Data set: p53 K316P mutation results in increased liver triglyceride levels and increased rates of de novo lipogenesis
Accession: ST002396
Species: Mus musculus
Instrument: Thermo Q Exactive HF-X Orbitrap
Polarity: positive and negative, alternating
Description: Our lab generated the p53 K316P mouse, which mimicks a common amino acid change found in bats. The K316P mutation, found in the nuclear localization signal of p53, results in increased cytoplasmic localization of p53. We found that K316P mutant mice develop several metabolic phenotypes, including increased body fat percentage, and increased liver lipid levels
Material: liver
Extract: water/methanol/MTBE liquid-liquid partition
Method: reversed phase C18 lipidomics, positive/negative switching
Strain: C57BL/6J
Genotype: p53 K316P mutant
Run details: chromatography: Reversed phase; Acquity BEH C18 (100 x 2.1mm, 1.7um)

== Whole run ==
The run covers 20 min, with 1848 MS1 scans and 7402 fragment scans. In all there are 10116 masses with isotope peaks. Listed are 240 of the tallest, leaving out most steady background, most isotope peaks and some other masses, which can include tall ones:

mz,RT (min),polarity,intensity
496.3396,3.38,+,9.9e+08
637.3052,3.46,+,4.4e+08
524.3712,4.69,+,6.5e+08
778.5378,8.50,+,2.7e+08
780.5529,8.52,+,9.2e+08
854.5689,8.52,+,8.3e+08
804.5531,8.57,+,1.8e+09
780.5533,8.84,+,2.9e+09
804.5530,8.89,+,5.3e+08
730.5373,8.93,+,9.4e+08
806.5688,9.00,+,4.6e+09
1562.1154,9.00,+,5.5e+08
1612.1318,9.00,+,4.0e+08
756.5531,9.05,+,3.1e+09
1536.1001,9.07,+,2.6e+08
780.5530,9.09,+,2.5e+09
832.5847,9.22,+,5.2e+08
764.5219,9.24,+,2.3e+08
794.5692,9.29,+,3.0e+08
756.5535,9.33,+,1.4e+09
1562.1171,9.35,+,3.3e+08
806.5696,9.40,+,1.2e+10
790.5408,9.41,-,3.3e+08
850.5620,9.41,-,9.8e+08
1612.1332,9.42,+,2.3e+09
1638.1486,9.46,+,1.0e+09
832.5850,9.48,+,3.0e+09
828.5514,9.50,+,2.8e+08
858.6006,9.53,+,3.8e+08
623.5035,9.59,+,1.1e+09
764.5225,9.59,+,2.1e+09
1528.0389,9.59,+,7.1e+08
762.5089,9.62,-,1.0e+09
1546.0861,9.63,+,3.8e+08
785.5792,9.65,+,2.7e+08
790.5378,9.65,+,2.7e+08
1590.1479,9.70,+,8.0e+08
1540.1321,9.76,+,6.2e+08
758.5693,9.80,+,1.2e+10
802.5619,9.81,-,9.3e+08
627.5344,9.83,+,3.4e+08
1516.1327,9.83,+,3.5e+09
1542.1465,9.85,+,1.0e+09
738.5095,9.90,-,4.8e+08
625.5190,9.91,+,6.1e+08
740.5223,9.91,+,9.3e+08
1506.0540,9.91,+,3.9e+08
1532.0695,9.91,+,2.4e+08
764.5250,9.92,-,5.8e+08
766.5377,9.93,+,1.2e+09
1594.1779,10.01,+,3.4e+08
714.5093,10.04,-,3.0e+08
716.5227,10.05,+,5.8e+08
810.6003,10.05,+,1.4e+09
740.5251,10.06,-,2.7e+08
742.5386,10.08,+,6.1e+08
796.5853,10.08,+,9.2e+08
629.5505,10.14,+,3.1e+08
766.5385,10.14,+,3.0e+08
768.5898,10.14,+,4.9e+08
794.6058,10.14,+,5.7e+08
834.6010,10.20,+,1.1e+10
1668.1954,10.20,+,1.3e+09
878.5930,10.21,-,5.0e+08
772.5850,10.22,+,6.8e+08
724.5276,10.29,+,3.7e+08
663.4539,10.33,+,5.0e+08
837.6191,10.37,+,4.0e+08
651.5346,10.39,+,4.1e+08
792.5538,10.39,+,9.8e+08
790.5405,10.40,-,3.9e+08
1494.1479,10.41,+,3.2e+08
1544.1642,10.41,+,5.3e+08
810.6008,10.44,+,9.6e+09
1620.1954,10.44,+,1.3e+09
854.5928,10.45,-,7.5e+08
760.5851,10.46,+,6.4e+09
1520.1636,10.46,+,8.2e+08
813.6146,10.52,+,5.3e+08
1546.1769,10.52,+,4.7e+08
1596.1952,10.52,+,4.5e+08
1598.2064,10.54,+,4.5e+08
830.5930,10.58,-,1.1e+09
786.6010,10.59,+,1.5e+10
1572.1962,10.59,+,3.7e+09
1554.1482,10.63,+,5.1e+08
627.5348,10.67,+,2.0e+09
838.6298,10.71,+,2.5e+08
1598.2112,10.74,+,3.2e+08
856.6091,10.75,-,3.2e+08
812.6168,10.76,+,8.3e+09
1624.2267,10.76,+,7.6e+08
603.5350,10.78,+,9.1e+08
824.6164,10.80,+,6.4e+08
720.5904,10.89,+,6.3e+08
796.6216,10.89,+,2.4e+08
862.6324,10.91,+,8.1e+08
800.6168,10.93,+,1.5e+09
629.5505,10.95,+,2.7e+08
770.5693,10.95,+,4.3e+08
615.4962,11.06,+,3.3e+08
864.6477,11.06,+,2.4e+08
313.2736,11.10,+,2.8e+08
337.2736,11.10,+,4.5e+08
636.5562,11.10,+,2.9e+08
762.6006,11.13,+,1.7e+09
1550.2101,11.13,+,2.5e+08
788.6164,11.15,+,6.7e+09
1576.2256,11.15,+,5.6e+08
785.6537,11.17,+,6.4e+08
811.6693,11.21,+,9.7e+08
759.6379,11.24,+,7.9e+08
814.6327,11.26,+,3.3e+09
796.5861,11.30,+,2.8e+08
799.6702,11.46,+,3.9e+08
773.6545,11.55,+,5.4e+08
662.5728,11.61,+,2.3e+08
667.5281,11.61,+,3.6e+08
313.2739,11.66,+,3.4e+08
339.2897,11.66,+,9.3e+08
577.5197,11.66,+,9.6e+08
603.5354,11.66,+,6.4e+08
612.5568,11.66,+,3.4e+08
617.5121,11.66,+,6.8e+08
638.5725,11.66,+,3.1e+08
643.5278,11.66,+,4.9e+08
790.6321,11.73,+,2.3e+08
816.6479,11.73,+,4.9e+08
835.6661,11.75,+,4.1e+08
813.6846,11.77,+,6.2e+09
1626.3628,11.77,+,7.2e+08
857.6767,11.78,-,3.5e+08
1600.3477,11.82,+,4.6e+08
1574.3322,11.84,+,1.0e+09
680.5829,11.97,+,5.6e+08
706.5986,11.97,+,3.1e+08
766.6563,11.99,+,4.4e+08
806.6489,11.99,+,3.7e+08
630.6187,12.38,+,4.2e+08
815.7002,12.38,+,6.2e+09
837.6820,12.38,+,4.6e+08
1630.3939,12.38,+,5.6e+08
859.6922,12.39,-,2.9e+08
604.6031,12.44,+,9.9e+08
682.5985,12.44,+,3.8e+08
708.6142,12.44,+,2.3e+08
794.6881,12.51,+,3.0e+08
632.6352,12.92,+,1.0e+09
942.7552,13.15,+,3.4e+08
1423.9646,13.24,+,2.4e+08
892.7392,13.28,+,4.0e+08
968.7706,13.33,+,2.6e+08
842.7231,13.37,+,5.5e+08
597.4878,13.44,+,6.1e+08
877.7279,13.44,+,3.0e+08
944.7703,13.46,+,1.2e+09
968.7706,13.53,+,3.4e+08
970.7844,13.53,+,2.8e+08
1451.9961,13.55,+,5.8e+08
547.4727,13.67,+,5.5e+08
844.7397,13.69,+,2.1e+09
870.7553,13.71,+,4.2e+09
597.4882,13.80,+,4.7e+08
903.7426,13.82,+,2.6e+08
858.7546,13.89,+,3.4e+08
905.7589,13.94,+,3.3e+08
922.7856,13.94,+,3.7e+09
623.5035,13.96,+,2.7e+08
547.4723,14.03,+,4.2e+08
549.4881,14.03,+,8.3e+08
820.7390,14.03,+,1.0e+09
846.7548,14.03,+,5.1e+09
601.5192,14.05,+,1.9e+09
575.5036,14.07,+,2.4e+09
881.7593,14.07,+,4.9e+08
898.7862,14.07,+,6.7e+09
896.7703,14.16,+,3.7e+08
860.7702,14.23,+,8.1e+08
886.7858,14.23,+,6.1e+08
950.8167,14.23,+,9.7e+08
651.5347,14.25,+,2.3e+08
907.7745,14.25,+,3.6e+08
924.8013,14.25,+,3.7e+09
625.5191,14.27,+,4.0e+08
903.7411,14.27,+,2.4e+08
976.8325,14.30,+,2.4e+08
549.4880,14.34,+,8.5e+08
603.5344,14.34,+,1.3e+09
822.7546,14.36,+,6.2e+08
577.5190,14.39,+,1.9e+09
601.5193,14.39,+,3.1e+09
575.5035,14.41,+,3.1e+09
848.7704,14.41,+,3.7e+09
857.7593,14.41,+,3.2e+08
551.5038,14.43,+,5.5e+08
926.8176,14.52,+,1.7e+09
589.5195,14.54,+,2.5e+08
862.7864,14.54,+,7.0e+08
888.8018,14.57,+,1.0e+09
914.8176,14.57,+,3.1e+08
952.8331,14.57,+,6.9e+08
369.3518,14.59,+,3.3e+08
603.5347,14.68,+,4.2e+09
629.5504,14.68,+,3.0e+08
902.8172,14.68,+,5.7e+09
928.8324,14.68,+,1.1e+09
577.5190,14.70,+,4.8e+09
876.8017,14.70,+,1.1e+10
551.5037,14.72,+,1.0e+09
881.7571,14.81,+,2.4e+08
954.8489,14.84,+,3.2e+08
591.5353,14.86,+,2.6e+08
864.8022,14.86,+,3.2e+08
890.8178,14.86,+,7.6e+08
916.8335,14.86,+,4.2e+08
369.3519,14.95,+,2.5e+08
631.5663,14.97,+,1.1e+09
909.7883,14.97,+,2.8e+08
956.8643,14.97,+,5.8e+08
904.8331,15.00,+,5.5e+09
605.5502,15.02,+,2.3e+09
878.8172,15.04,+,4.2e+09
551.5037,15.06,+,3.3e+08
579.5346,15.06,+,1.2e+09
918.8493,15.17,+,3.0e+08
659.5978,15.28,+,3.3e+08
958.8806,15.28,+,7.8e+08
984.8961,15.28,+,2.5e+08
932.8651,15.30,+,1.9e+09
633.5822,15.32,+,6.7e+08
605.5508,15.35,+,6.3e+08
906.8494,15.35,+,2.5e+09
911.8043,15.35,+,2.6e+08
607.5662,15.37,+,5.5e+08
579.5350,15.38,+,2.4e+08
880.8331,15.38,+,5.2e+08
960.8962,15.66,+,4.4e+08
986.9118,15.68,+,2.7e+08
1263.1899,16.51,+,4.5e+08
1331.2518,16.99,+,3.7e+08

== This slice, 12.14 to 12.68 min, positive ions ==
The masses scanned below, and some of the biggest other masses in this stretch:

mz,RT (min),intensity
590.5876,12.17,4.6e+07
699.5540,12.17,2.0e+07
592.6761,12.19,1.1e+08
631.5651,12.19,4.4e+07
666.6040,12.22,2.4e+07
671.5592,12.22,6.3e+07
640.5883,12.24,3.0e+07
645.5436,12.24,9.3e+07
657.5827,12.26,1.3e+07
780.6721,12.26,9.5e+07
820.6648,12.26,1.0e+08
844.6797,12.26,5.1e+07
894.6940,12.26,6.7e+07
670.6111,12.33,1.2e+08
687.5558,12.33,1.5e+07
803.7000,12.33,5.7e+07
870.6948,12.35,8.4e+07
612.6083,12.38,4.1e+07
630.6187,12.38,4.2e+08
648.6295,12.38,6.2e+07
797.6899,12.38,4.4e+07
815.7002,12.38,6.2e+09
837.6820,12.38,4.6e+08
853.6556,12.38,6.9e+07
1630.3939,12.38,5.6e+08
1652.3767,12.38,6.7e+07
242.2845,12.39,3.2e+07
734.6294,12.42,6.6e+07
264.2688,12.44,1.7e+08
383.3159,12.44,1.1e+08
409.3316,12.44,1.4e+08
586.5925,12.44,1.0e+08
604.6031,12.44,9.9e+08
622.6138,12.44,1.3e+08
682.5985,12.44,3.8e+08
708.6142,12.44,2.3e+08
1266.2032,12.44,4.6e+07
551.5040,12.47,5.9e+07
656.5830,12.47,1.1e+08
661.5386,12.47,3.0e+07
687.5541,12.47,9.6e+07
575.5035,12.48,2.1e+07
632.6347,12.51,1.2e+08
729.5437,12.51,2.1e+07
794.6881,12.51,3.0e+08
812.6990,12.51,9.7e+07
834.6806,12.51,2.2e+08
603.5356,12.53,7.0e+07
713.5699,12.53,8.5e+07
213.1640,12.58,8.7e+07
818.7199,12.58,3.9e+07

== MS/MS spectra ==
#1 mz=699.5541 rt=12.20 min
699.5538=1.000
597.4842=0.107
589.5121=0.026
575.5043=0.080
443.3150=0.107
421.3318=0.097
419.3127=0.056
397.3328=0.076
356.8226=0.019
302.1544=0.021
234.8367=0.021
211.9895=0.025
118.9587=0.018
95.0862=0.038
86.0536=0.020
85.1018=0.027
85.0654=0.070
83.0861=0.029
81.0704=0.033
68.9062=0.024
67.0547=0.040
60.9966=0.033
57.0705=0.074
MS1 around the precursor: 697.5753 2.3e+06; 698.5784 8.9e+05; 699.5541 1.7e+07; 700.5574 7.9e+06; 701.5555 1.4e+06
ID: Tentative composition C42H76NaO6+.
Assigned peaks: 699.5538: precursor; 443.3150: C26H44NaO4+; 397.3328: C24H45O4+; 95.0862: C7H11+; 85.1018: C6H13+; 85.0654: C5H9O+; 83.0861: C6H11+; 81.0704: C6H9+; 67.0547: C5H7+; 57.0705: C4H9+

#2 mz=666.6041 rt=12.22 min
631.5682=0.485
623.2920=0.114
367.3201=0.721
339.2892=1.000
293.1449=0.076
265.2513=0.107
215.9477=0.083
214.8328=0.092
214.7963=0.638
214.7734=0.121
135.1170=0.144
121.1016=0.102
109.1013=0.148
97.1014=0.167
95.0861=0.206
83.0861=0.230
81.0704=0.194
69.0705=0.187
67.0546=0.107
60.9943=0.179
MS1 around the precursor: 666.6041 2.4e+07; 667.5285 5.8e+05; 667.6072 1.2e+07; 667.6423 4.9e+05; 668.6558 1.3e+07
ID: [M+NH4]+ of DG 18:1_20:1, C41H76O5 (rule-based lipid annotation).
Assigned peaks: 631.5682: C41H75O4+; 135.1170: C10H15+; 121.1016: C9H13+; 109.1013: C8H13+; 97.1014: C7H13+; 95.0861: C7H11+; 83.0861: C6H11+; 81.0704: C6H9+; 69.0705: C5H9+; 67.0546: C5H7+

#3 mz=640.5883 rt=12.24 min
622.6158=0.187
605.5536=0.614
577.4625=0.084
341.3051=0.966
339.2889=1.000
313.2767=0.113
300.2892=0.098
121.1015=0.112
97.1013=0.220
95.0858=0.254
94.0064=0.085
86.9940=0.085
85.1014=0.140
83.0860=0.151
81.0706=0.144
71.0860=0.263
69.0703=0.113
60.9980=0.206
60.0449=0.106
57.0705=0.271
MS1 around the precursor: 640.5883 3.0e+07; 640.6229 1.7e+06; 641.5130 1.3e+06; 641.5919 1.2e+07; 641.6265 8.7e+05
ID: Ion formula C39H78NO5+; adduct and structure open.
Assigned peaks: 605.5536: C39H73O4+; 341.3051: C21H41O3+; 313.2767: C22H35N+•; 121.1015: C9H13+; 97.1013: C7H13+; 95.0858: C7H11+; 85.1014: C6H13+; 83.0860: C6H11+; 81.0706: C6H9+; 71.0860: C5H11+; 69.0703: C5H9+; 57.0705: C4H9+

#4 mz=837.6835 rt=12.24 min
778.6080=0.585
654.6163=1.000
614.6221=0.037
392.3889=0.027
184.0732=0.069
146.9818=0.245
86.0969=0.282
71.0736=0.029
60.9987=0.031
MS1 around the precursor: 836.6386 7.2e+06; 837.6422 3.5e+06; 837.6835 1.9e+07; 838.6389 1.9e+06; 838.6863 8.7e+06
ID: Likely the lipid SM 42:1;O2 (C47H95N2O6P, [M+Na]+).
Assigned peaks: 654.6163: C42H81NNaO2+; 146.9818: C2H5NaO4P+; 86.0969: C5H12N+

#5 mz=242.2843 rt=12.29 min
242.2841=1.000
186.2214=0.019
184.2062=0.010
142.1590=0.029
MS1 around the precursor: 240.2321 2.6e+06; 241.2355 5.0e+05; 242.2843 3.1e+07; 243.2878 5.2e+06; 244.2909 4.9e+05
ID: [M]+ of C16H36N; probably Tetrabutylammonium, CCCC[N+](CCCC)(CCCC)CCCC or a near isomer. Likely class: Organonitrogen compounds.
Assigned peaks: 242.2841: precursor; 186.2214: C12H28N+; 184.2062: C12H26N+; 142.1590: C9H20N+
Ranked candidates for C16H36N [M]+: Tetrabutylammonium, CCCC[N+](CCCC)(CCCC)CCCC 0.48; none of these 0.52

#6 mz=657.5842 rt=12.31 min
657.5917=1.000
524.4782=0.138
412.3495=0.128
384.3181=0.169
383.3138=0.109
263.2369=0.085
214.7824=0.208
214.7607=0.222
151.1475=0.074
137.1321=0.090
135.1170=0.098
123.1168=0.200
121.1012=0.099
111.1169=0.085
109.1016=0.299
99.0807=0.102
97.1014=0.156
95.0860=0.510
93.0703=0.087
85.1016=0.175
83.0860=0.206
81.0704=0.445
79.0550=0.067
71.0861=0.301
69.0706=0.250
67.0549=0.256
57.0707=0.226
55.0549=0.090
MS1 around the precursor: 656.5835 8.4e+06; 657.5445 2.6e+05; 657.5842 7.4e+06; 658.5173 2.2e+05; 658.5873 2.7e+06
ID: Tentative composition C39H78NO6+.

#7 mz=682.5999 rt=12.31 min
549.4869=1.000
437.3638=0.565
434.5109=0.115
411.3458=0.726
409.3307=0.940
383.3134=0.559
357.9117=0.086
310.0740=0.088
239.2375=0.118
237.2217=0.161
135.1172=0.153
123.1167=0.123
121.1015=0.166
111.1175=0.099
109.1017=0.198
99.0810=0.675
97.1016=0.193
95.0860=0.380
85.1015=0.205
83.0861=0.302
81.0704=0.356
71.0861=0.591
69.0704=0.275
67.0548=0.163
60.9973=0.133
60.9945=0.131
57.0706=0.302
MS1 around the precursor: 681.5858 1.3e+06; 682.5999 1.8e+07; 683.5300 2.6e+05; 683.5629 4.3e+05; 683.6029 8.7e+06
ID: triacylglycerol; TG 38:1; C41H76O6; [M+NH4]+.
Assigned peaks: 437.3638: C27H49O4+; 239.2375: C16H31O+; 237.2217: C16H29O+; 135.1172: C10H15+; 123.1167: C9H15+; 121.1015: C9H13+; 111.1175: C8H15+; 109.1017: C8H13+; 99.0810: C6H11O+; 97.1016: C7H13+; 95.0860: C7H11+; 85.1015: C6H13+; 83.0861: C6H11+; 81.0704: C6H9+; 71.0861: C5H11+; 69.0704: C5H9+; 67.0548: C5H7+; 57.0706: C4H9+

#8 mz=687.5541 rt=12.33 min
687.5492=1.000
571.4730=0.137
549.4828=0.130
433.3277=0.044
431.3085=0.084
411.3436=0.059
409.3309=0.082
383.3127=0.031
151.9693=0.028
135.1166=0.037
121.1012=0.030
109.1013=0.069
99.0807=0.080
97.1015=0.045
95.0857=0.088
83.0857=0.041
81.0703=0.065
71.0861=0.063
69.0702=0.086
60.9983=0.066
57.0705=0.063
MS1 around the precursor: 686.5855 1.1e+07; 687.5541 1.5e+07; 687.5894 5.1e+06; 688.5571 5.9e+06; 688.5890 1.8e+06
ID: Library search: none. Formula: undetermined. Low-mass fragments fit 121.1012 C9H13+, 109.1013 C8H13+, 99.0807 C6H11O+, 97.1015 C7H13+, 95.0857 C7H11+, 83.0857 C6H11+, 81.0703 C6H9+, 71.0861 C5H11+, 69.0702 C5H9+, 57.0705 C4H9+.

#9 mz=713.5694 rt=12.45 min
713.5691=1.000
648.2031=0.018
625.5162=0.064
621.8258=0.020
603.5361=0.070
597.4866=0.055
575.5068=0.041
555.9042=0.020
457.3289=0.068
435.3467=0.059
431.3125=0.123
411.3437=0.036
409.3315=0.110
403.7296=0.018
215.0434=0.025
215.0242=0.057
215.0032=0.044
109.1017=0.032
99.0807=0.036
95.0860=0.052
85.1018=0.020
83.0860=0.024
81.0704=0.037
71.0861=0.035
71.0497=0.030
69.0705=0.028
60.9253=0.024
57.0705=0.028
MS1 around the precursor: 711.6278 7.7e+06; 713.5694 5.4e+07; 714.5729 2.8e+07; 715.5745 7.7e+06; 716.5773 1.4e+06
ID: Ion formula C43H78NaO6+; adduct and structure open.
Assigned peaks: 713.5691: precursor; 597.4866: C37H66NaO4+; 575.5068: C37H67O4+; 457.3289: C27H46NaO4+; 435.3467: C25H48NaO4+; 109.1017: C8H13+; 99.0807: C6H11O+; 95.0860: C7H11+; 85.1018: C6H13+; 83.0860: C6H11+; 81.0704: C6H9+; 71.0861: C5H11+; 71.0497: C4H7O+; 69.0705: C5H9+; 57.0705: C4H9+

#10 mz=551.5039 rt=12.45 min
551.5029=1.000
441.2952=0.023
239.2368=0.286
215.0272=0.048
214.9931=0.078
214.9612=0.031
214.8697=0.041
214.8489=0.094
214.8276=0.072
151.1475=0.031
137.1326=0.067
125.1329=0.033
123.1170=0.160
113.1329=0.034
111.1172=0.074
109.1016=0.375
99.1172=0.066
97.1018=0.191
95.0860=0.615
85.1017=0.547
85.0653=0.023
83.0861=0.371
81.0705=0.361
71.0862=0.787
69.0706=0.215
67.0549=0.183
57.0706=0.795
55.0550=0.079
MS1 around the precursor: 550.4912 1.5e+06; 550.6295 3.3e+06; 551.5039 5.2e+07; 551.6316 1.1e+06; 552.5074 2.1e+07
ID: Ion formula C35H67O4+; adduct and structure open.
Assigned peaks: 551.5029: precursor; 137.1326: C10H17+; 125.1329: C9H17+; 123.1170: C9H15+; 113.1329: C8H17+; 111.1172: C8H15+; 109.1016: C8H13+; 99.1172: C7H15+; 97.1018: C7H13+; 95.0860: C7H11+; 85.1017: C6H13+; 83.0861: C6H11+; 81.0705: C6H9+; 71.0862: C5H11+; 69.0706: C5H9+; 67.0549: C5H7+; 57.0706: C4H9+; 55.0550: C4H7+

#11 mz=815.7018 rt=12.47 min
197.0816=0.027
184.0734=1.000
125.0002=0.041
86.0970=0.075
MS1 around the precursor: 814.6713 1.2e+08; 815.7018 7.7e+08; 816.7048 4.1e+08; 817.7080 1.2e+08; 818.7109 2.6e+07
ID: This mass peaks at the same time as that of scan 4, and together they fit one molecule, C47H95N2O6P, as [M+Na]+ there and [M+H]+ here. Level 3: SM 42:1;O2 | C47H95N2O6P | [M+H]+. Only the total of carbons and double bonds is known.
Assigned peaks: 184.0734: C5H15NO4P+; 125.0002: C2H6O4P+; 86.0970: C5H12N+

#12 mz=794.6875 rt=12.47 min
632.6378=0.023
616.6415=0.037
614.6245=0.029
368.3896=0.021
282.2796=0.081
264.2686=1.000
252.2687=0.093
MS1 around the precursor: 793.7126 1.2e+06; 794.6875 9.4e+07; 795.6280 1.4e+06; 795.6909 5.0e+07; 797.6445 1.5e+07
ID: Likely formula C48H93NO8 ([M+H-H2O]+, ion C48H92NO7+).
Assigned peaks: 282.2796: C18H36NO+; 264.2686: C18H34N+; 252.2687: C17H34N+

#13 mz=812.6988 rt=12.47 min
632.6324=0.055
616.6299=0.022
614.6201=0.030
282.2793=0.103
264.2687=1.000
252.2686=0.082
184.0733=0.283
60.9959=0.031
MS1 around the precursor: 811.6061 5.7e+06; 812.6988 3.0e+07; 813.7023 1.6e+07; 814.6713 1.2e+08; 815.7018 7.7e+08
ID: Level 3: HexCer 18:1;O2/24:0 | C48H93NO8 | [M+H]+.
Assigned peaks: 282.2793: C18H36NO+; 264.2687: C18H34N+; 252.2686: C17H34N+

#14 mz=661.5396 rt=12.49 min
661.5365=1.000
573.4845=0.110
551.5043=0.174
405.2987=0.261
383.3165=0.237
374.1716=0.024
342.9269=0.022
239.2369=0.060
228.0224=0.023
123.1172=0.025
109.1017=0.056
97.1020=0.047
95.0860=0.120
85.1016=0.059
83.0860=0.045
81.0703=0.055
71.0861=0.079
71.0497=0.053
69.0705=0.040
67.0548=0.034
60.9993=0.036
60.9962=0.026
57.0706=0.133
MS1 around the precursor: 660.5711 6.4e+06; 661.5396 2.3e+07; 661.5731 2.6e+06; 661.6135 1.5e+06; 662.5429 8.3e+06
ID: Likely formula C39H74O6 ([M+Na]+, ion C39H74NaO6+).
Assigned peaks: 661.5365: precursor; 405.2987: C23H42NaO4+; 383.3165: C23H43O4+; 239.2369: C16H31O+; 123.1172: C9H15+; 109.1017: C8H13+; 97.1020: C7H13+; 95.0860: C7H11+; 85.1016: C6H13+; 83.0860: C6H11+; 81.0703: C6H9+; 71.0861: C5H11+; 71.0497: C4H7O+; 69.0705: C5H9+; 67.0548: C5H7+; 57.0706: C4H9+

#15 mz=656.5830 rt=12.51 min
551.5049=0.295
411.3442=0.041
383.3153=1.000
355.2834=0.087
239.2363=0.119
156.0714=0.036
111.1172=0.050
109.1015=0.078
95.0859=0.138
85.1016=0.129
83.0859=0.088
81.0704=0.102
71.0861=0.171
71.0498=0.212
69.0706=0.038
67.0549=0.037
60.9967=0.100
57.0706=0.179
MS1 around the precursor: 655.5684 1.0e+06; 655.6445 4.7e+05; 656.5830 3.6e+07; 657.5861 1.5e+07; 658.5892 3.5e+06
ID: Comes out with scan 14, and together they fit one molecule, C39H74O6, as [M+Na]+ there and [M+NH4]+ here. So this ion is probably C39H78NO6+.
Assigned peaks: 551.5049: C35H67O4+; 111.1172: C8H15+; 109.1015: C8H13+; 95.0859: C7H11+; 85.1016: C6H13+; 83.0859: C6H11+; 81.0704: C6H9+; 71.0861: C5H11+; 71.0498: C4H7O+; 57.0706: C4H9+

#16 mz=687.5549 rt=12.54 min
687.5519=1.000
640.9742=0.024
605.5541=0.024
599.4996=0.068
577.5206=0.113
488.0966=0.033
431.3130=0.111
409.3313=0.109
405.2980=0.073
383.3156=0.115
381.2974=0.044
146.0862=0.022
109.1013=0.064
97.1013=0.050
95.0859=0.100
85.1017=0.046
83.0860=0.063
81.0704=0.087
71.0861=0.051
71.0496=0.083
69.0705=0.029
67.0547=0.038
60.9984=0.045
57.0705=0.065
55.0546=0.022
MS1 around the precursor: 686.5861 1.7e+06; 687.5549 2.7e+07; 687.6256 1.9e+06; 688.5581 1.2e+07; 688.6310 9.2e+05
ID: This mass peaks at the same time as that of scan 7, and the two masses fit one molecule, C41H76O6, as [M+NH4]+ there and [M+Na]+ here. So this ion is probably C41H76NaO6+.
Assigned peaks: 687.5519: precursor; 605.5541: C39H73O4+; 431.3130: C25H44NaO4+; 405.2980: C23H42NaO4+; 109.1013: C8H13+; 97.1013: C7H13+; 95.0859: C7H11+; 85.1017: C6H13+; 83.0860: C6H11+; 81.0704: C6H9+; 71.0861: C5H11+; 71.0496: C4H7O+; 69.0705: C5H9+; 67.0547: C5H7+; 57.0705: C4H9+; 55.0546: C4H7+

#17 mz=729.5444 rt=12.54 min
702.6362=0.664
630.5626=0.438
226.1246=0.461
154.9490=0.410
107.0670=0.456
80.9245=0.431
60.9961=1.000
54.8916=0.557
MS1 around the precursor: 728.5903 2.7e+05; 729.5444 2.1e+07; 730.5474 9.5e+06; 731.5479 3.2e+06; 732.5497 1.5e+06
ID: Ion formula C43H78KO6+; adduct and structure open. Another ion of the same compound would help confirm this. Much of the strong signal is not assigned to this ion.

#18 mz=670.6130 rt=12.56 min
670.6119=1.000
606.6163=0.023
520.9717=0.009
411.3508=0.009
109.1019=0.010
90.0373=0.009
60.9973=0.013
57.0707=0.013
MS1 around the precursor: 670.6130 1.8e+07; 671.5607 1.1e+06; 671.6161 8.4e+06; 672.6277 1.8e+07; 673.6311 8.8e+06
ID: Tentative composition C42H81NNaO3+. Another ion of the same compound would help confirm this.

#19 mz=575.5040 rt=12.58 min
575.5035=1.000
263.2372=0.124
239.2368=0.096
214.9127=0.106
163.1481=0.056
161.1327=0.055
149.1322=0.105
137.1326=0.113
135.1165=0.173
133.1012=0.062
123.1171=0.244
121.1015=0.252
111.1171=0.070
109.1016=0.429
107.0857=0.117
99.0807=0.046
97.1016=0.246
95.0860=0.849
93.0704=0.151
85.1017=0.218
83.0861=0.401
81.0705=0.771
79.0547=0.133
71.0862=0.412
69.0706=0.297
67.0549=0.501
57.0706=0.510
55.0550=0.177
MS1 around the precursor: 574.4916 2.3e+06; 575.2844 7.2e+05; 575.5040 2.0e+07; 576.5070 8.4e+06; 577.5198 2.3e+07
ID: Ion formula C37H67O4+; adduct and structure open. Likely class: Glycerolipids.
Assigned peaks: 575.5035: precursor; 263.2372: C18H31O+; 163.1481: C12H19+; 161.1327: C12H17+; 149.1322: C11H17+; 137.1326: C10H17+; 135.1165: C10H15+; 133.1012: C10H13+; 123.1171: C9H15+; 121.1015: C9H13+; 111.1171: C8H15+; 109.1016: C8H13+; 107.0857: C8H11+; 99.0807: C6H11O+; 97.1016: C7H13+; 95.0860: C7H11+; 93.0704: C7H9+; 85.1017: C6H13+; 83.0861: C6H11+; 81.0705: C6H9+; 79.0547: C6H7+; 71.0862: C5H11+; 69.0706: C5H9+; 67.0549: C5H7+; 57.0706: C4H9+; 55.0550: C4H7+

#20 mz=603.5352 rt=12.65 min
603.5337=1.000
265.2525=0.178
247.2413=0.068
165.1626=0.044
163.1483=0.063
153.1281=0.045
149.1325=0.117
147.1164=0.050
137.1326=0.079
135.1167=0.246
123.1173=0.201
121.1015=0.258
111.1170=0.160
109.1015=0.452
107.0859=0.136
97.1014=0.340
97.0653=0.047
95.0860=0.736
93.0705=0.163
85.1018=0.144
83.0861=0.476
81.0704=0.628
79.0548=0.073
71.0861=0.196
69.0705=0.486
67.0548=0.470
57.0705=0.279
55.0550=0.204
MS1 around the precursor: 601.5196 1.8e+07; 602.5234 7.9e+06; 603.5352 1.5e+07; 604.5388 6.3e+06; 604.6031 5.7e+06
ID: Ion formula C39H71O4+; adduct and structure open.
Assigned peaks: 603.5337: precursor; 265.2525: C18H33O+; 163.1483: C12H19+; 153.1281: C10H17O+; 149.1325: C11H17+; 147.1164: C11H15+; 137.1326: C10H17+; 135.1167: C10H15+; 123.1173: C9H15+; 121.1015: C9H13+; 111.1170: C8H15+; 109.1015: C8H13+; 107.0859: C8H11+; 97.1014: C7H13+; 97.0653: C6H9O+; 95.0860: C7H11+; 93.0705: C7H9+; 85.1018: C6H13+; 83.0861: C6H11+; 81.0704: C6H9+; 79.0548: C6H7+; 71.0861: C5H11+; 69.0705: C5H9+; 67.0548: C5H7+; 57.0705: C4H9+; 55.0550: C4H7+

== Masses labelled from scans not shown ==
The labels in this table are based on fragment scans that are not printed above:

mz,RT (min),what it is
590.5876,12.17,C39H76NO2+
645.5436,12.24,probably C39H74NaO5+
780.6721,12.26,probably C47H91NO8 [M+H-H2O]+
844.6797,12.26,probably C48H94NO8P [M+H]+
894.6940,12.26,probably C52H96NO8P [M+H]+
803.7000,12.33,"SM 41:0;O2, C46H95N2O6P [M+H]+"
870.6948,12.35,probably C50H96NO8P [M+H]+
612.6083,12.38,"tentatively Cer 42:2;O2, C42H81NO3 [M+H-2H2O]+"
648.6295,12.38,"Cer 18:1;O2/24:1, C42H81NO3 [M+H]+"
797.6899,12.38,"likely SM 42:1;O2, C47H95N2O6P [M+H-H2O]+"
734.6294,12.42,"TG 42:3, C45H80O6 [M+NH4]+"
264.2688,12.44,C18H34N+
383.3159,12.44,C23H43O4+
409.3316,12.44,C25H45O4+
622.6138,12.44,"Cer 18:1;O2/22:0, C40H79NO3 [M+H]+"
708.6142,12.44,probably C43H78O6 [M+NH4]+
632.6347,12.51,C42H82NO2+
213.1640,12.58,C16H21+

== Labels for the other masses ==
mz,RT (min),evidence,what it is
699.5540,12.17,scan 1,tentatively C42H76NaO6+
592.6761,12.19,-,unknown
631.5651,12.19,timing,probably [M+H-H2O]+ of the molecule that gives 666.6040 (DG 18:1_20:1)
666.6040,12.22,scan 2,"DG 18:1_20:1, C41H76O5 [M+NH4]+"
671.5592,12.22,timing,probably [M+Na]+ of the molecule that gives 666.6040 (DG 18:1_20:1)
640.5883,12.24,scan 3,C39H78NO5+
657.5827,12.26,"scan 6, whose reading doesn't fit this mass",unknown
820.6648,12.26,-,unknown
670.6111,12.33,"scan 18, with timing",probably [M+Na]+ of the molecule that gives 648.6295 (Cer 18:1;O2/24:1)
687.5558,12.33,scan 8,unknown
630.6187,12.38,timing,probably [M+H-H2O]+ of the molecule that gives 648.6295 (Cer 18:1;O2/24:1)
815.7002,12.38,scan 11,"SM 42:1;O2, C47H95N2O6P [M+H]+"
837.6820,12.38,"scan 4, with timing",probably [M+Na]+ of the molecule that gives 815.7002 (SM 42:1;O2)
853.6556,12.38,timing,probably [M+K]+ of the molecule that gives 815.7002 (SM 42:1;O2)
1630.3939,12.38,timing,probably [2M+H]+ of the molecule that gives 815.7002 (SM 42:1;O2)
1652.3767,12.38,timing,probably [2M+Na]+ of the molecule that gives 815.7002 (SM 42:1;O2)
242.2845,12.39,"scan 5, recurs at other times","likely Tetrabutylammonium or an isomer, C16H36N [M]+, usually a lab contaminant (perhaps background, or a peak's tail)"
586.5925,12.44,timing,probably [M+H-2H2O]+ of the molecule that gives 622.6138 (Cer 18:1;O2/22:0)
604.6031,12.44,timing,probably [M+H-H2O]+ of the molecule that gives 622.6138 (Cer 18:1;O2/22:0)
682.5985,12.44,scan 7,"TG 38:1, C41H76O6 [M+NH4]+"
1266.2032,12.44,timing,probably [2M+Na]+ of the molecule that gives 622.6138 (Cer 18:1;O2/22:0)
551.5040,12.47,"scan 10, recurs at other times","C35H67O4+ (perhaps background, or a peak's tail)"
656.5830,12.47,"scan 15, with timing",probably [M+NH4]+ of the molecule that gives 661.5386 (C39H74O6)
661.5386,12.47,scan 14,probably C39H74O6 [M+Na]+
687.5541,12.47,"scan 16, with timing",probably [M+Na]+ of the molecule that gives 682.5985 (TG 38:1)
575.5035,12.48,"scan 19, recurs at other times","C37H67O4+ (perhaps background, or a peak's tail)"
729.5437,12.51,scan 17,probably C43H78KO6+ (the spectrum may be mixed)
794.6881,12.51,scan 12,probably C48H93NO8 [M+H-H2O]+
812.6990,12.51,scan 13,"HexCer 18:1;O2/24:0, C48H93NO8 [M+H]+"
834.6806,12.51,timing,probably [M+Na]+ of the molecule that gives 812.6990 (HexCer 18:1;O2/24:0)
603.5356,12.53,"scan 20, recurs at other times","C39H71O4+ (perhaps background, or a peak's tail)"
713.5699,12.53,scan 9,C43H78NaO6+
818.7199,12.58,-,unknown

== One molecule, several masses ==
- At 12.22 min, 3 masses probably come from one molecule, DG 18:1_20:1 (C41H76O5): 666.6040 [M+NH4]+, 671.5592 [M+Na]+ and 631.5651 [M+H-H2O]+.
- At 12.38 min, 5 masses probably come from one molecule, SM 42:1;O2 (C47H95N2O6P): 815.7002 [M+H]+, 837.6820 [M+Na]+, 853.6556 [M+K]+, 1630.3939 [2M+H]+ and 1652.3767 [2M+Na]+.
- At 12.38 min, 3 masses probably come from one molecule, Cer 18:1;O2/24:1 (C42H81NO3): 648.6295 [M+H]+, 670.6111 [M+Na]+ and 630.6187 [M+H-H2O]+.
- At 12.44 min, 2 masses probably come from one molecule, TG 38:1 (C41H76O6): 682.5985 [M+NH4]+ and 687.5541 [M+Na]+.
- At 12.44 min, 4 masses probably come from one molecule, Cer 18:1;O2/22:0 (C40H79NO3): 622.6138 [M+H]+, 604.6031 [M+H-H2O]+, 586.5925 [M+H-2H2O]+ and 1266.2032 [2M+Na]+.
- At 12.47 min, 2 masses probably come from one molecule, C39H74O6: 661.5386 [M+Na]+ and 656.5830 [M+NH4]+.
- At 12.51 min, 2 masses probably come from one molecule, HexCer 18:1;O2/24:0 (C48H93NO8): 812.6990 [M+H]+ and 834.6806 [M+Na]+.